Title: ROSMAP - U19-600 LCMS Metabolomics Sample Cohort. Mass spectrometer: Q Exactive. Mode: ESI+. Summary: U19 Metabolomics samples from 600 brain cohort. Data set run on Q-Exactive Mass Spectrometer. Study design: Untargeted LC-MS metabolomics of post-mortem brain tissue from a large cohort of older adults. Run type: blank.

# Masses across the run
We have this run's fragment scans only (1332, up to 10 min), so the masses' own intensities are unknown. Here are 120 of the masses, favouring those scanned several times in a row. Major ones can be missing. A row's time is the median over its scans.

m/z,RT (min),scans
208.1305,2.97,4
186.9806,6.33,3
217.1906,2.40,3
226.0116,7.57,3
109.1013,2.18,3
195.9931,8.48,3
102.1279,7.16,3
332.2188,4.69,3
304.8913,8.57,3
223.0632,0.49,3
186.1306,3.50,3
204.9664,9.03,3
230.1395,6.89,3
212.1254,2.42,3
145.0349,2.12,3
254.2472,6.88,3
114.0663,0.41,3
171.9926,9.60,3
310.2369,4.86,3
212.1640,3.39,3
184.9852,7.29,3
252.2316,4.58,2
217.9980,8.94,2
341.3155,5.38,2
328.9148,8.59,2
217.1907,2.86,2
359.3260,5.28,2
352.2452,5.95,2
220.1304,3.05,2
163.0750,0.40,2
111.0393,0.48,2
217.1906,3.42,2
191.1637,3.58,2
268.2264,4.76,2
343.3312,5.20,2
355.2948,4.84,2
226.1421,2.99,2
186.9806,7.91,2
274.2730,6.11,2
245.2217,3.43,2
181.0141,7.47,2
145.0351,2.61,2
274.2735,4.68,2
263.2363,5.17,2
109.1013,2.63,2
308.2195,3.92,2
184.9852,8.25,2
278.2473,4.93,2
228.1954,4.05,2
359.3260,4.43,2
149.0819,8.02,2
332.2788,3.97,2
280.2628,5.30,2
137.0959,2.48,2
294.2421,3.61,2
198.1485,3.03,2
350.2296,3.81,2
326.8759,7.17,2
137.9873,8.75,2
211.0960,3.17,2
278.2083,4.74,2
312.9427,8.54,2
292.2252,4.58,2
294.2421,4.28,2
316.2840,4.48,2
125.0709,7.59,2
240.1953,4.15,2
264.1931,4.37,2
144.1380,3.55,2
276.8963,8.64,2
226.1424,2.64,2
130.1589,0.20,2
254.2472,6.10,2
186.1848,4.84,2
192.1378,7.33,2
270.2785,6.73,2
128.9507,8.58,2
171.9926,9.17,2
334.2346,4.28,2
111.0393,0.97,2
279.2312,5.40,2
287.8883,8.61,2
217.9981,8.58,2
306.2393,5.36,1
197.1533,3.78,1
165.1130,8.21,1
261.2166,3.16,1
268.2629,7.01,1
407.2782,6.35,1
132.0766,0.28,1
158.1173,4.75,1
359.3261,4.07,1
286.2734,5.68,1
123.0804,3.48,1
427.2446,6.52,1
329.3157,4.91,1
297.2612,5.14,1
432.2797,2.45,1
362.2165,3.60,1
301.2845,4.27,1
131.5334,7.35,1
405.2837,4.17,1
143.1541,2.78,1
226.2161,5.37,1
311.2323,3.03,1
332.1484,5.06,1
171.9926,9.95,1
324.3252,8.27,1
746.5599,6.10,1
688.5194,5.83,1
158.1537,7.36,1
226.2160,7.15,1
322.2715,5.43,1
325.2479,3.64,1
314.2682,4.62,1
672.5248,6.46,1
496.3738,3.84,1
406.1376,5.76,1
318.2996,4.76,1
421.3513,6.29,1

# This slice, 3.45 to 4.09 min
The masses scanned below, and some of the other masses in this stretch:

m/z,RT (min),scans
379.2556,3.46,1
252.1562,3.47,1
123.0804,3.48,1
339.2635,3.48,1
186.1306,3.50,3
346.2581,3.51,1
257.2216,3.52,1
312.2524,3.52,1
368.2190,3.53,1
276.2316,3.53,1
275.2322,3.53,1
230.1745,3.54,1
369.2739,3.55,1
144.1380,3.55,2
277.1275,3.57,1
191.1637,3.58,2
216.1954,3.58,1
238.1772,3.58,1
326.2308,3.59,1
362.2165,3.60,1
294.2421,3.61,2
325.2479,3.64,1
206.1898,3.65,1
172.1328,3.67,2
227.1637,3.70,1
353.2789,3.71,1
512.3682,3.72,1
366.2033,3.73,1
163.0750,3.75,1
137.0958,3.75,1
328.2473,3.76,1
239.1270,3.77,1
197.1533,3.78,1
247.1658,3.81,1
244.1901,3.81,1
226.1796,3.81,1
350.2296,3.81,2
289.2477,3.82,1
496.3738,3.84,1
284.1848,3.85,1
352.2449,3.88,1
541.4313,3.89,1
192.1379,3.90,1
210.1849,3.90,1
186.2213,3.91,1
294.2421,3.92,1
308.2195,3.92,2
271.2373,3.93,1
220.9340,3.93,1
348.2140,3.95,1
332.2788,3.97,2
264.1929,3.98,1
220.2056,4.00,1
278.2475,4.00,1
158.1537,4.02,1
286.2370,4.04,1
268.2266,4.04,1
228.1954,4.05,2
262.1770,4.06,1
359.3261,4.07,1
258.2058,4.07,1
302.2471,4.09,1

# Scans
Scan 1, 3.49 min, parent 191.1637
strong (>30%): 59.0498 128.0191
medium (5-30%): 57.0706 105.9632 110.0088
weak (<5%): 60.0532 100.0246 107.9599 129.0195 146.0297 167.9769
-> Ion C10H23O3+, likely [M+H]+ of C10H22O3; structure open. Estimated probability 0.91. Likely class: Organooxygen compounds.
Possible structures for C10H22O3 [M+H]+ (probability):
- 0.27 1-(1-butoxypropan-2-yloxy)propan-2-ol, CCCCOCC(C)OCC(C)O
- 0.05 2-(2-butoxypropoxy)propan-1-ol, CCCCOC(C)COC(C)CO
- 0.03 3-(3-butoxypropoxy)propan-1-ol, CCCCOCCCOCCCO (in silico)
- 0.03 1-(2-butoxypropoxy)propan-2-ol, CCCCOC(C)COCC(C)O
- 0.62 none of these
Peak formulas, by exact mass:
- 57.0706 = C4H9+
- 59.0498 = C3H7O+

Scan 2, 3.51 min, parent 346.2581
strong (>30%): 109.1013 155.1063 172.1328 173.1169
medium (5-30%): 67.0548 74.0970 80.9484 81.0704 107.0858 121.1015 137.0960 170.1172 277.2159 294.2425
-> Composition C18H36NO5+; not identified further. Estimated probability 0.99.
Peak formulas, by exact mass:
- 67.0548 = C5H7+
- 81.0704 = C6H9+
- 107.0858 = C8H11+
- 109.1013 = C8H13+
- 121.1015 = C9H13+
- 137.0960 = C9H13O+
- 155.1063 = C9H15O2+
- 170.1172 = C9H16NO2+
- 172.1328 = C9H18NO2+
- 173.1169 = C9H17O3+

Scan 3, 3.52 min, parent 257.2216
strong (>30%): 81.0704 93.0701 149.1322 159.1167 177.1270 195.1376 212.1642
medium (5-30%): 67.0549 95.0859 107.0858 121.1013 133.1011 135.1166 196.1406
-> Composition C14H29N2O2+; not identified further. This ion alone may not settle the call. Estimated probability 0.94.
Peak formulas, by exact mass:
- 67.0549 = C5H7+
- 81.0704 = C6H9+
- 93.0701 = C7H9+
- 95.0859 = C7H11+
- 107.0858 = C8H11+
- 121.1013 = C9H13+
- 133.1011 = C10H13+
- 135.1166 = C10H15+
- 149.1322 = C11H17+
- 212.1642 = C12H22NO2+ (C2H7N lost)

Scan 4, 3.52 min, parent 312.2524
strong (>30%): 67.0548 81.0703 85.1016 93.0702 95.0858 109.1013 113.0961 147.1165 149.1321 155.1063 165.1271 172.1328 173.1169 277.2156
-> Composition C18H34NO3+; not identified further. Estimated probability 0.99.
Peak formulas, by exact mass:
- 67.0548 = C5H7+
- 81.0703 = C6H9+
- 85.1016 = C6H13+
- 93.0702 = C7H9+
- 95.0858 = C7H11+
- 109.1013 = C8H13+
- 113.0961 = C7H13O+
- 147.1165 = C11H15+
- 149.1321 = C11H17+
- 155.1063 = C9H15O2+
- 165.1271 = C11H17O+
- 172.1328 = C9H18NO2+
- 173.1169 = C9H17O3+
- 277.2156 = C18H29O2+ (H2O + NH3 lost)

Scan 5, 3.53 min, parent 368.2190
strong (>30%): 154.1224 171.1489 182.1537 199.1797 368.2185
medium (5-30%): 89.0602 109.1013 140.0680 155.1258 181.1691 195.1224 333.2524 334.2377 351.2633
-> Ion formula probably C18H35KNO4+. This ion alone may not settle the call. Estimated probability 0.51.
Peak formulas, by exact mass:
- 109.1013 = C8H13+
- 154.1224 = C9H16NO+
- 182.1537 = C11H20NO+
- 368.2185 = precursor

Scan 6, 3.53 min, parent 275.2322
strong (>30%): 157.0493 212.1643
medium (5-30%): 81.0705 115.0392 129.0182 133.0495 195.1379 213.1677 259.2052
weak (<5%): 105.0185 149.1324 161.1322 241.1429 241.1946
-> No formula scored well. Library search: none.

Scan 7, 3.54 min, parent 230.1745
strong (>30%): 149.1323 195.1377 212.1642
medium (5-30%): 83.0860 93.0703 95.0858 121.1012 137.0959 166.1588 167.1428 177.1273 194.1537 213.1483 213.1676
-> Ion C12H24NO3+, likely [M+H]+ of C12H23NO3; structure open. Estimated probability 0.95. Likely class: Fatty Acyls.
Possible structures for C12H23NO3 [M+H]+ (probability):
- 0.21 12-amino-12-oxododecanoic acid, NC(=O)CCCCCCCCCCC(=O)O (in silico)
- 0.79 none of these
Peak formulas, by exact mass:
- 83.0860 = C6H11+
- 93.0703 = C7H9+
- 95.0858 = C7H11+
- 121.1012 = C9H13+
- 137.0959 = C9H13O+
- 149.1323 = C11H17+
- 166.1588 = C11H20N+ (CH2O2 + H2O lost)
- 167.1428 = C11H19O+ (CH5NO2 lost)
- 177.1273 = C12H17O+ (2 H2O + NH3 lost)
- 194.1537 = C12H20NO+ (2 H2O lost)
- 195.1377 = C12H19O2+ (H2O + NH3 lost)
- 212.1642 = C12H22NO2+ (H2O lost)
- 213.1483 = C12H21O3+ (NH3 lost)

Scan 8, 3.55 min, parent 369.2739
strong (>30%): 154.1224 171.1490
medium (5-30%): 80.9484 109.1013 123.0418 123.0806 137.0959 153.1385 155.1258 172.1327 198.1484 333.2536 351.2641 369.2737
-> Ion C20H37N2O4+, likely [M+H]+ of C20H36N2O4; structure open. Estimated probability 0.85.
Possible structures for C20H36N2O4 [M+H]+ (probability):
- 0.21 NCC1(CC(=O)OCCOC(=O)CC2(CN)CCCCC2)CCCCC1
- 0.04 NC(=O)CC1(CNC(=O)CCCCCCCCCC(=O)O)CCCCC1 (in silico)
- 0.75 none of these
Peak formulas, by exact mass:
- 109.1013 = C8H13+
- 123.0806 = C8H11O+
- 137.0959 = C9H13O+
- 153.1385 = C9H17N2+
- 154.1224 = C9H16NO+
- 171.1490 = C9H19N2O+
- 172.1327 = C9H18NO2+
- 198.1484 = C11H20NO2+
- 333.2536 = C20H33N2O2+ (2 H2O lost)
- 351.2641 = C20H35N2O3+ (H2O lost)
- 369.2737 = precursor

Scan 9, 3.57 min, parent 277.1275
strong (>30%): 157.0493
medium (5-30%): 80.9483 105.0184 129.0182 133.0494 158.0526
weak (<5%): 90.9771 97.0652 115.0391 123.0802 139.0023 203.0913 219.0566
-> C12H20O7, seen as [M+H]+; assigned to Triethyl citrate, CCOC(=O)CC(O)(CC(=O)OCC)C(=O)OCC. Estimated probability 0.93. Likely class: Carboxylic acids and derivatives.
Possible structures for C12H20O7 [M+H]+ (probability):
- 0.93 Triethyl citrate, CCOC(=O)CC(O)(CC(=O)OCC)C(=O)OCC
- 0.07 none of these
Peak formulas, by exact mass:
- 105.0184 = C3H5O4+
- 115.0391 = C5H7O3+
- 129.0182 = C5H5O4+
- 133.0494 = C5H9O4+
- 157.0493 = C7H9O4+

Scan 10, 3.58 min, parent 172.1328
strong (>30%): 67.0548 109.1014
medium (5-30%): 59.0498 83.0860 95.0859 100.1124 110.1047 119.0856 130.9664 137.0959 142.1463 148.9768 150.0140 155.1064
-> Composition C9H18NO2+; not identified further. Estimated probability 1.00.
Peak formulas, by exact mass:
- 59.0498 = C3H7O+
- 67.0548 = C5H7+
- 83.0860 = C6H11+ (C3H7NO2 lost)
- 95.0859 = C7H11+ (C2H7NO2 lost)
- 109.1014 = C8H13+ (CH5NO2 lost)
- 119.0856 = C9H11+ (2 H2O + NH3 lost)
- 137.0959 = C9H13O+ (H2O + NH3 lost)
- 155.1064 = C9H15O2+ (NH3 lost)

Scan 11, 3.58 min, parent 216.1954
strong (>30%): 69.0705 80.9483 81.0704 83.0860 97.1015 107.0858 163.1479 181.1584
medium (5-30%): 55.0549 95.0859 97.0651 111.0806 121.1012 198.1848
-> Composition C12H26NO2+; not identified further. Estimated probability 1.00.
Possible structures for C12H25NO2 [M+H]+ (probability):
- 0.15 12-hydroxydodecanamide, NC(=O)CCCCCCCCCCCO
- 0.07 3-hydroxydodecanamide, CCCCCCCCCC(O)CC(N)=O
- 0.78 none of these
Peak formulas, by exact mass:
- 55.0549 = C4H7+
- 69.0705 = C5H9+
- 81.0704 = C6H9+
- 83.0860 = C6H11+
- 95.0859 = C7H11+
- 97.0651 = C6H9O+
- 97.1015 = C7H13+
- 107.0858 = C8H11+
- 111.0806 = C7H11O+
- 121.1012 = C9H13+
- 163.1479 = C12H19+ (2 H2O + NH3 lost)
- 181.1584 = C12H21O+ (H2O + NH3 lost)
- 198.1848 = C12H24NO+ (H2O lost)

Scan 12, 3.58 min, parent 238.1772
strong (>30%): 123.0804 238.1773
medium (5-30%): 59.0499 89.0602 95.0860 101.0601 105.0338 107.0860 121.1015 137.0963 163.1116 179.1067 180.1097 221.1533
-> Composition C12H25NNaO2+; not identified further. This ion alone may not settle the call. Estimated probability 0.96.
Peak formulas, by exact mass:
- 59.0499 = C3H7O+
- 95.0860 = C7H11+
- 101.0601 = C5H9O2+
- 107.0860 = C8H11+
- 121.1015 = C9H13+
- 123.0804 = C8H11O+
- 137.0963 = C9H13O+
- 238.1773 = precursor

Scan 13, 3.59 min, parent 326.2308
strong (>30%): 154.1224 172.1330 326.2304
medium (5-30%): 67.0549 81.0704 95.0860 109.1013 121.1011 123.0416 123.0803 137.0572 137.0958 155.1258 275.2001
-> Composition C18H32NO4+; not identified further. Estimated probability 1.00.
Peak formulas, by exact mass:
- 67.0549 = C5H7+
- 81.0704 = C6H9+
- 95.0860 = C7H11+
- 109.1013 = C8H13+
- 121.1011 = C9H13+
- 123.0803 = C8H11O+
- 137.0958 = C9H13O+
- 154.1224 = C9H16NO+
- 172.1330 = C9H18NO2+
- 326.2304 = precursor

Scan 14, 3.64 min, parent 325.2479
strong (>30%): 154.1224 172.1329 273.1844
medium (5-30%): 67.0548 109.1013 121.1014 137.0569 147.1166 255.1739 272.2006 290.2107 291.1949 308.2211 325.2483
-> Ion C18H33N2O3+, likely [M+H]+ of C18H32N2O3; structure open. Estimated probability 0.76.
Peak formulas, by exact mass:
- 67.0548 = C5H7+
- 109.1013 = C8H13+
- 121.1014 = C9H13+
- 147.1166 = C11H15+
- 154.1224 = C9H16NO+
- 172.1329 = C9H18NO2+
- 272.2006 = C18H26NO+ (2 H2O + NH3 lost)
- 325.2483 = precursor

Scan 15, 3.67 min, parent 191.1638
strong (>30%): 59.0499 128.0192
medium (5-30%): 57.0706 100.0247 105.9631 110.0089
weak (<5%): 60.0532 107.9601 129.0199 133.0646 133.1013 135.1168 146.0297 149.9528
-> Ion C10H23O3+, likely [M+H]+ of C10H22O3; structure open. Estimated probability 0.91. Likely class: Organooxygen compounds.
Possible structures for C10H22O3 [M+H]+ (probability):
- 0.27 1-(1-butoxypropan-2-yloxy)propan-2-ol, CCCCOCC(C)OCC(C)O
- 0.05 2-(2-butoxypropoxy)propan-1-ol, CCCCOC(C)COC(C)CO
- 0.03 3-(3-butoxypropoxy)propan-1-ol, CCCCOCCCOCCCO (in silico)
- 0.03 1-(2-butoxypropoxy)propan-2-ol, CCCCOC(C)COCC(C)O
- 0.62 none of these
Peak formulas, by exact mass:
- 57.0706 = C4H9+
- 59.0499 = C3H7O+

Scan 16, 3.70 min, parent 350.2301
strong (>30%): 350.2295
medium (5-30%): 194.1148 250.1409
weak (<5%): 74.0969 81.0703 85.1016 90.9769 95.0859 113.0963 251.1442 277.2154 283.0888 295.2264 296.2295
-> Composition C18H33NNaO4+; not identified further. A better scan would help confirm this. Estimated probability 0.94.
Peak formulas, by exact mass:
- 74.0969 = C4H12N+
- 81.0703 = C6H9+
- 85.1016 = C6H13+
- 95.0859 = C7H11+
- 113.0963 = C7H13O+
- 194.1148 = C9H17NNaO2+
- 250.1409 = C12H21NNaO3+
- 295.2264 = C18H31O3+ (H2NNaO lost)
- 350.2295 = precursor

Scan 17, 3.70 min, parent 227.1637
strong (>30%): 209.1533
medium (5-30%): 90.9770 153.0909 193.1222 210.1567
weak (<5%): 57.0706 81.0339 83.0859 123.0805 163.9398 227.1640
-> Composition C13H23O3+; not identified further. Estimated probability 1.00.
Peak formulas, by exact mass:
- 57.0706 = C4H9+
- 153.0909 = C9H13O2+ (C4H10O lost)
- 193.1222 = C12H17O2+
- 209.1533 = C13H21O2+ (H2O lost)
- 227.1640 = precursor

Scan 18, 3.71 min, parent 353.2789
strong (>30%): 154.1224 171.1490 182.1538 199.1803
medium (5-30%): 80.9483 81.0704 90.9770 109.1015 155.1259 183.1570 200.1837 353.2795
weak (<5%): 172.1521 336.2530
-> Composition C20H37N2O3+; not identified further. Estimated probability 0.98.
Peak formulas, by exact mass:
- 81.0704 = C6H9+
- 109.1015 = C8H13+
- 154.1224 = C9H16NO+
- 171.1490 = C9H19N2O+
- 182.1538 = C11H20NO+
- 199.1803 = C11H23N2O+
- 336.2530 = C20H34NO3+ (NH3 lost)
- 353.2795 = precursor

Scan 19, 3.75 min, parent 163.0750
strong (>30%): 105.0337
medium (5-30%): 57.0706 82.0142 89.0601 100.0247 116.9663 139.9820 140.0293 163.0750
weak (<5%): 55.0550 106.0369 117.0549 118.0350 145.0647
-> Composition C10H11O2+; not identified further. Possibly formed in the source. Estimated probability 0.98.
Peak formulas, by exact mass:
- 55.0550 = C4H7+
- 105.0337 = C7H5O+ (C3H6O lost)
- 145.0647 = C10H9O+ (H2O lost)
- 163.0750 = precursor

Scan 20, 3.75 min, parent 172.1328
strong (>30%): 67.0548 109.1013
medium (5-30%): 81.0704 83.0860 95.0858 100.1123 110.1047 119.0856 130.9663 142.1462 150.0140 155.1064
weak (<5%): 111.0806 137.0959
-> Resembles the [M+H]+ spectrum of FA 9:2 (m/z 155.1067); the precursor differs by +H3N. Ion formula C9H18NO2+. The scaffold is a hypothesis.
Peak formulas, by exact mass:
- 67.0548 = C5H7+
- 81.0704 = C6H9+ (C3H9NO2 lost)
- 83.0860 = C6H11+ (C3H7NO2 lost)
- 95.0858 = C7H11+ (C2H7NO2 lost)
- 100.1123 = C6H14N+ (C3H4O2 lost)
- 109.1013 = C8H13+ (CH5NO2 lost)
- 111.0806 = C7H11O+ (C2H7NO lost)
- 119.0856 = C9H11+ (2 H2O + NH3 lost)
- 137.0959 = C9H13O+ (H2O + NH3 lost)
- 155.1064 = C9H15O2+ (NH3 lost)

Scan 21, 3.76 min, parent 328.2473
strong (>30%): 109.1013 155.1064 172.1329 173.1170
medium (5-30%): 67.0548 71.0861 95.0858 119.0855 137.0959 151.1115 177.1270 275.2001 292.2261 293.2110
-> Composition C18H34NO4+; not identified further. Estimated probability 1.00.
Peak formulas, by exact mass:
- 67.0548 = C5H7+
- 71.0861 = C5H11+
- 95.0858 = C7H11+
- 109.1013 = C8H13+
- 119.0855 = C9H11+
- 137.0959 = C9H13O+
- 151.1115 = C10H15O+
- 155.1064 = C9H15O2+
- 172.1329 = C9H18NO2+
- 173.1170 = C9H17O3+
- 177.1270 = C12H17O+
- 275.2001 = C18H27O2+ (2 H2O + NH3 lost)
- 293.2110 = C18H29O3+ (H2O + NH3 lost)

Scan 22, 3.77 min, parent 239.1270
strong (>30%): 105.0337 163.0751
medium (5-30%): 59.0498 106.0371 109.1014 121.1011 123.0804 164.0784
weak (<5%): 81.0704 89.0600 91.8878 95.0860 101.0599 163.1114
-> Ion C13H19O4+, likely [M+H]+ of C13H18O4; structure open. Estimated probability 0.95.
Possible structures for C13H18O4 [M+H]+ (probability):
- 0.14 2-[2-(2-methoxyethoxy)ethoxy]-1-phenylethanone, COCCOCCOCC(=O)c1ccccc1
- 0.09 1-(2-hydroxypropoxy)propan-2-yl benzoate, CC(O)COCC(C)OC(=O)c1ccccc1
- 0.77 none of these
Peak formulas, by exact mass:
- 59.0498 = C3H7O+
- 81.0704 = C6H9+
- 95.0860 = C7H11+
- 105.0337 = C7H5O+
- 109.1014 = C8H13+
- 121.1011 = C9H13+
- 123.0804 = C8H11O+
- 163.0751 = C10H11O2+ (C3H8O2 lost)
- 163.1114 = C11H15O+ (C2H4O3 lost)

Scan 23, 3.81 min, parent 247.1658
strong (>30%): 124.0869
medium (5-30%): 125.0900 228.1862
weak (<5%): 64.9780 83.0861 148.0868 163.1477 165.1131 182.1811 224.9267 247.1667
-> Composition C12H19N6+; not identified further. Estimated probability 0.97.
Peak formulas, by exact mass:
- 124.0869 = C6H10N3+
- 247.1667 = precursor

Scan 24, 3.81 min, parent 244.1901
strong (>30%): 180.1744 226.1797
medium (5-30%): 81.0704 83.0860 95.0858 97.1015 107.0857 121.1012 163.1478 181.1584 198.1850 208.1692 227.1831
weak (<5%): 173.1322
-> Ion C13H26NO3+, likely [M+H]+ of C13H25NO3; structure open. Estimated probability 0.98. Likely class: Fatty Acyls.
Possible structures for C13H25NO3 [M+H]+ (probability):
- 0.21 13-amino-13-oxotridecanoic acid, NC(=O)CCCCCCCCCCCC(=O)O (in silico)
- 0.79 none of these
Peak formulas, by exact mass:
- 81.0704 = C6H9+
- 83.0860 = C6H11+
- 95.0858 = C7H11+
- 97.1015 = C7H13+
- 107.0857 = C8H11+
- 121.1012 = C9H13+
- 163.1478 = C12H19+
- 173.1322 = C13H17+
- 180.1744 = C12H22N+ (CH2O2 + H2O lost)
- 181.1584 = C12H21O+ (CH5NO2 lost)
- 198.1850 = C12H24NO+ (CH2O2 lost)
- 208.1692 = C13H22NO+ (2 H2O lost)
- 226.1797 = C13H24NO2+ (H2O lost)

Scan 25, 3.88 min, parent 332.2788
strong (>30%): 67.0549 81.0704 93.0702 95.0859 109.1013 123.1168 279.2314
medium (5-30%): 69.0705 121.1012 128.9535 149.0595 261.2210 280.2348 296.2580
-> Composition C18H38NO4+; not identified further. Estimated probability 1.00.
Peak formulas, by exact mass:
- 67.0549 = C5H7+
- 69.0705 = C5H9+
- 81.0704 = C6H9+
- 93.0702 = C7H9+
- 95.0859 = C7H11+
- 109.1013 = C8H13+
- 121.1012 = C9H13+
- 123.1168 = C9H15+
- 261.2210 = C18H29O+
- 279.2314 = C18H31O2+ (2 H2O + NH3 lost)
- 296.2580 = C18H34NO2+ (2 H2O lost)

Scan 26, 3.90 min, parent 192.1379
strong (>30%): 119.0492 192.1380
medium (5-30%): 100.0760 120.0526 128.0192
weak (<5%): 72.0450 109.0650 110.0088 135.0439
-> Composition C12H18NO+; not identified further. Estimated probability 1.00. Likely class: Benzene and substituted derivatives.
Peak formulas, by exact mass:
- 100.0760 = C5H10NO+ (C7H8 lost)
- 119.0492 = C8H7O+ (C4H11N lost)
- 192.1380 = precursor

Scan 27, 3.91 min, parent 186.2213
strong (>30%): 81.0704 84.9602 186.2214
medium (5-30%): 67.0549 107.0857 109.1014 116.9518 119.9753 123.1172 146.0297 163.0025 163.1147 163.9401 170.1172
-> Ion formula probably C12H28N+. Some main peaks are unassigned, so the spectrum may be mixed.

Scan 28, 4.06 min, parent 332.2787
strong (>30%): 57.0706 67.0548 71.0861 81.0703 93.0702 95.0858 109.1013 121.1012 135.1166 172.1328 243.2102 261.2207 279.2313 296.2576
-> Composition C18H38NO4+; not identified further. Estimated probability 1.00.
Peak formulas, by exact mass:
- 57.0706 = C4H9+
- 67.0548 = C5H7+
- 71.0861 = C5H11+
- 81.0703 = C6H9+
- 93.0702 = C7H9+
- 95.0858 = C7H11+
- 109.1013 = C8H13+
- 121.1012 = C9H13+
- 135.1166 = C10H15+
- 172.1328 = C9H18NO2+
- 243.2102 = C18H27+
- 261.2207 = C18H29O+
- 279.2313 = C18H31O2+ (2 H2O + NH3 lost)

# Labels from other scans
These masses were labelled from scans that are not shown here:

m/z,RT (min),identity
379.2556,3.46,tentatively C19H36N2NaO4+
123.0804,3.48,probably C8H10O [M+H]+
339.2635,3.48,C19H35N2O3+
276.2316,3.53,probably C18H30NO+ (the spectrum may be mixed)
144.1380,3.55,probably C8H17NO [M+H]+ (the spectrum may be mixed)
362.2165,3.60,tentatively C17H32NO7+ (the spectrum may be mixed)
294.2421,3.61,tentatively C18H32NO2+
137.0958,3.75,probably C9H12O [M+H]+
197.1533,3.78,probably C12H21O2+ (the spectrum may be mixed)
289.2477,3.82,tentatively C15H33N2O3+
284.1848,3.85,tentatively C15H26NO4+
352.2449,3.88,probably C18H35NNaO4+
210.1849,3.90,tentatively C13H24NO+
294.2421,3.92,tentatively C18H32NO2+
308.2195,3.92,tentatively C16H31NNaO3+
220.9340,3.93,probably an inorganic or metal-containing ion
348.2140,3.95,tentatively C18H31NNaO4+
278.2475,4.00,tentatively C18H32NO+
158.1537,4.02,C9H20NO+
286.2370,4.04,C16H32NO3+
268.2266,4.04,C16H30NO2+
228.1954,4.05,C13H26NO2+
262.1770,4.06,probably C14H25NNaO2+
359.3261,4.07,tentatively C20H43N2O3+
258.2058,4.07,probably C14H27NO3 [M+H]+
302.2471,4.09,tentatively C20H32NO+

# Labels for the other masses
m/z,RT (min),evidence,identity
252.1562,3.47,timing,probably [M+Na]+ of the molecule that gives 230.1745 (C12H23NO3)
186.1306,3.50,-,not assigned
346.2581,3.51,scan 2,C18H36NO5+
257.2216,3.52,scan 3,probably C14H29N2O2+
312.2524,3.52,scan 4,C18H34NO3+
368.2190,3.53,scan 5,tentatively C18H35KNO4+
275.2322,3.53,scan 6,not assigned
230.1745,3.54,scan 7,probably C12H23NO3 [M+H]+
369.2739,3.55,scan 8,probably C20H36N2O4 [M+H]+
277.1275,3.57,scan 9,"Triethyl citrate, C12H20O7 [M+H]+, usually a lab contaminant"
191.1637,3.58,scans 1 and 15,probably C10H22O3 [M+H]+
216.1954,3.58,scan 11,C12H26NO2+
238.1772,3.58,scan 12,probably C12H25NNaO2+
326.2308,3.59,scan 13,C18H32NO4+
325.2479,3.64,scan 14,probably C18H32N2O3 [M+H]+
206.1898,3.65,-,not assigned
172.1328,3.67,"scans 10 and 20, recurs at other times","C9H18NO2+ (perhaps background, or a peak's tail)"
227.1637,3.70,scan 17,C13H23O3+
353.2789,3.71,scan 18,C20H37N2O3+
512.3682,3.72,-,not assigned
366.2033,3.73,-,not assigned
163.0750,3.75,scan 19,C10H11O2+
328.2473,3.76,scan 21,C18H34NO4+
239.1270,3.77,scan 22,probably C13H18O4 [M+H]+
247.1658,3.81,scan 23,C12H19N6+
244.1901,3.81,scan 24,probably C13H25NO3 [M+H]+
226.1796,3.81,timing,probably [M+H-H2O]+ of the molecule that gives 244.1901 (C13H25NO3)
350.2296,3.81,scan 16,probably C18H33NNaO4+
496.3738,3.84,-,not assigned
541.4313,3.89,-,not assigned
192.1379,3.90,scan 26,C12H18NO+
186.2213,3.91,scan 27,tentatively C12H28N+ (the spectrum may be mixed)
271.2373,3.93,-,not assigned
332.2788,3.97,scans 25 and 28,C18H38NO4+
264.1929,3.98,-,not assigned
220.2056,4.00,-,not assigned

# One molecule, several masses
- At 3.54 min, 2 masses probably come from one molecule, C12H23NO3: 230.1745 [M+H]+ and 252.1562 [M+Na]+.
- At 3.81 min, 2 masses probably come from one molecule, C13H25NO3: 244.1901 [M+H]+ and 226.1796 [M+H-H2O]+.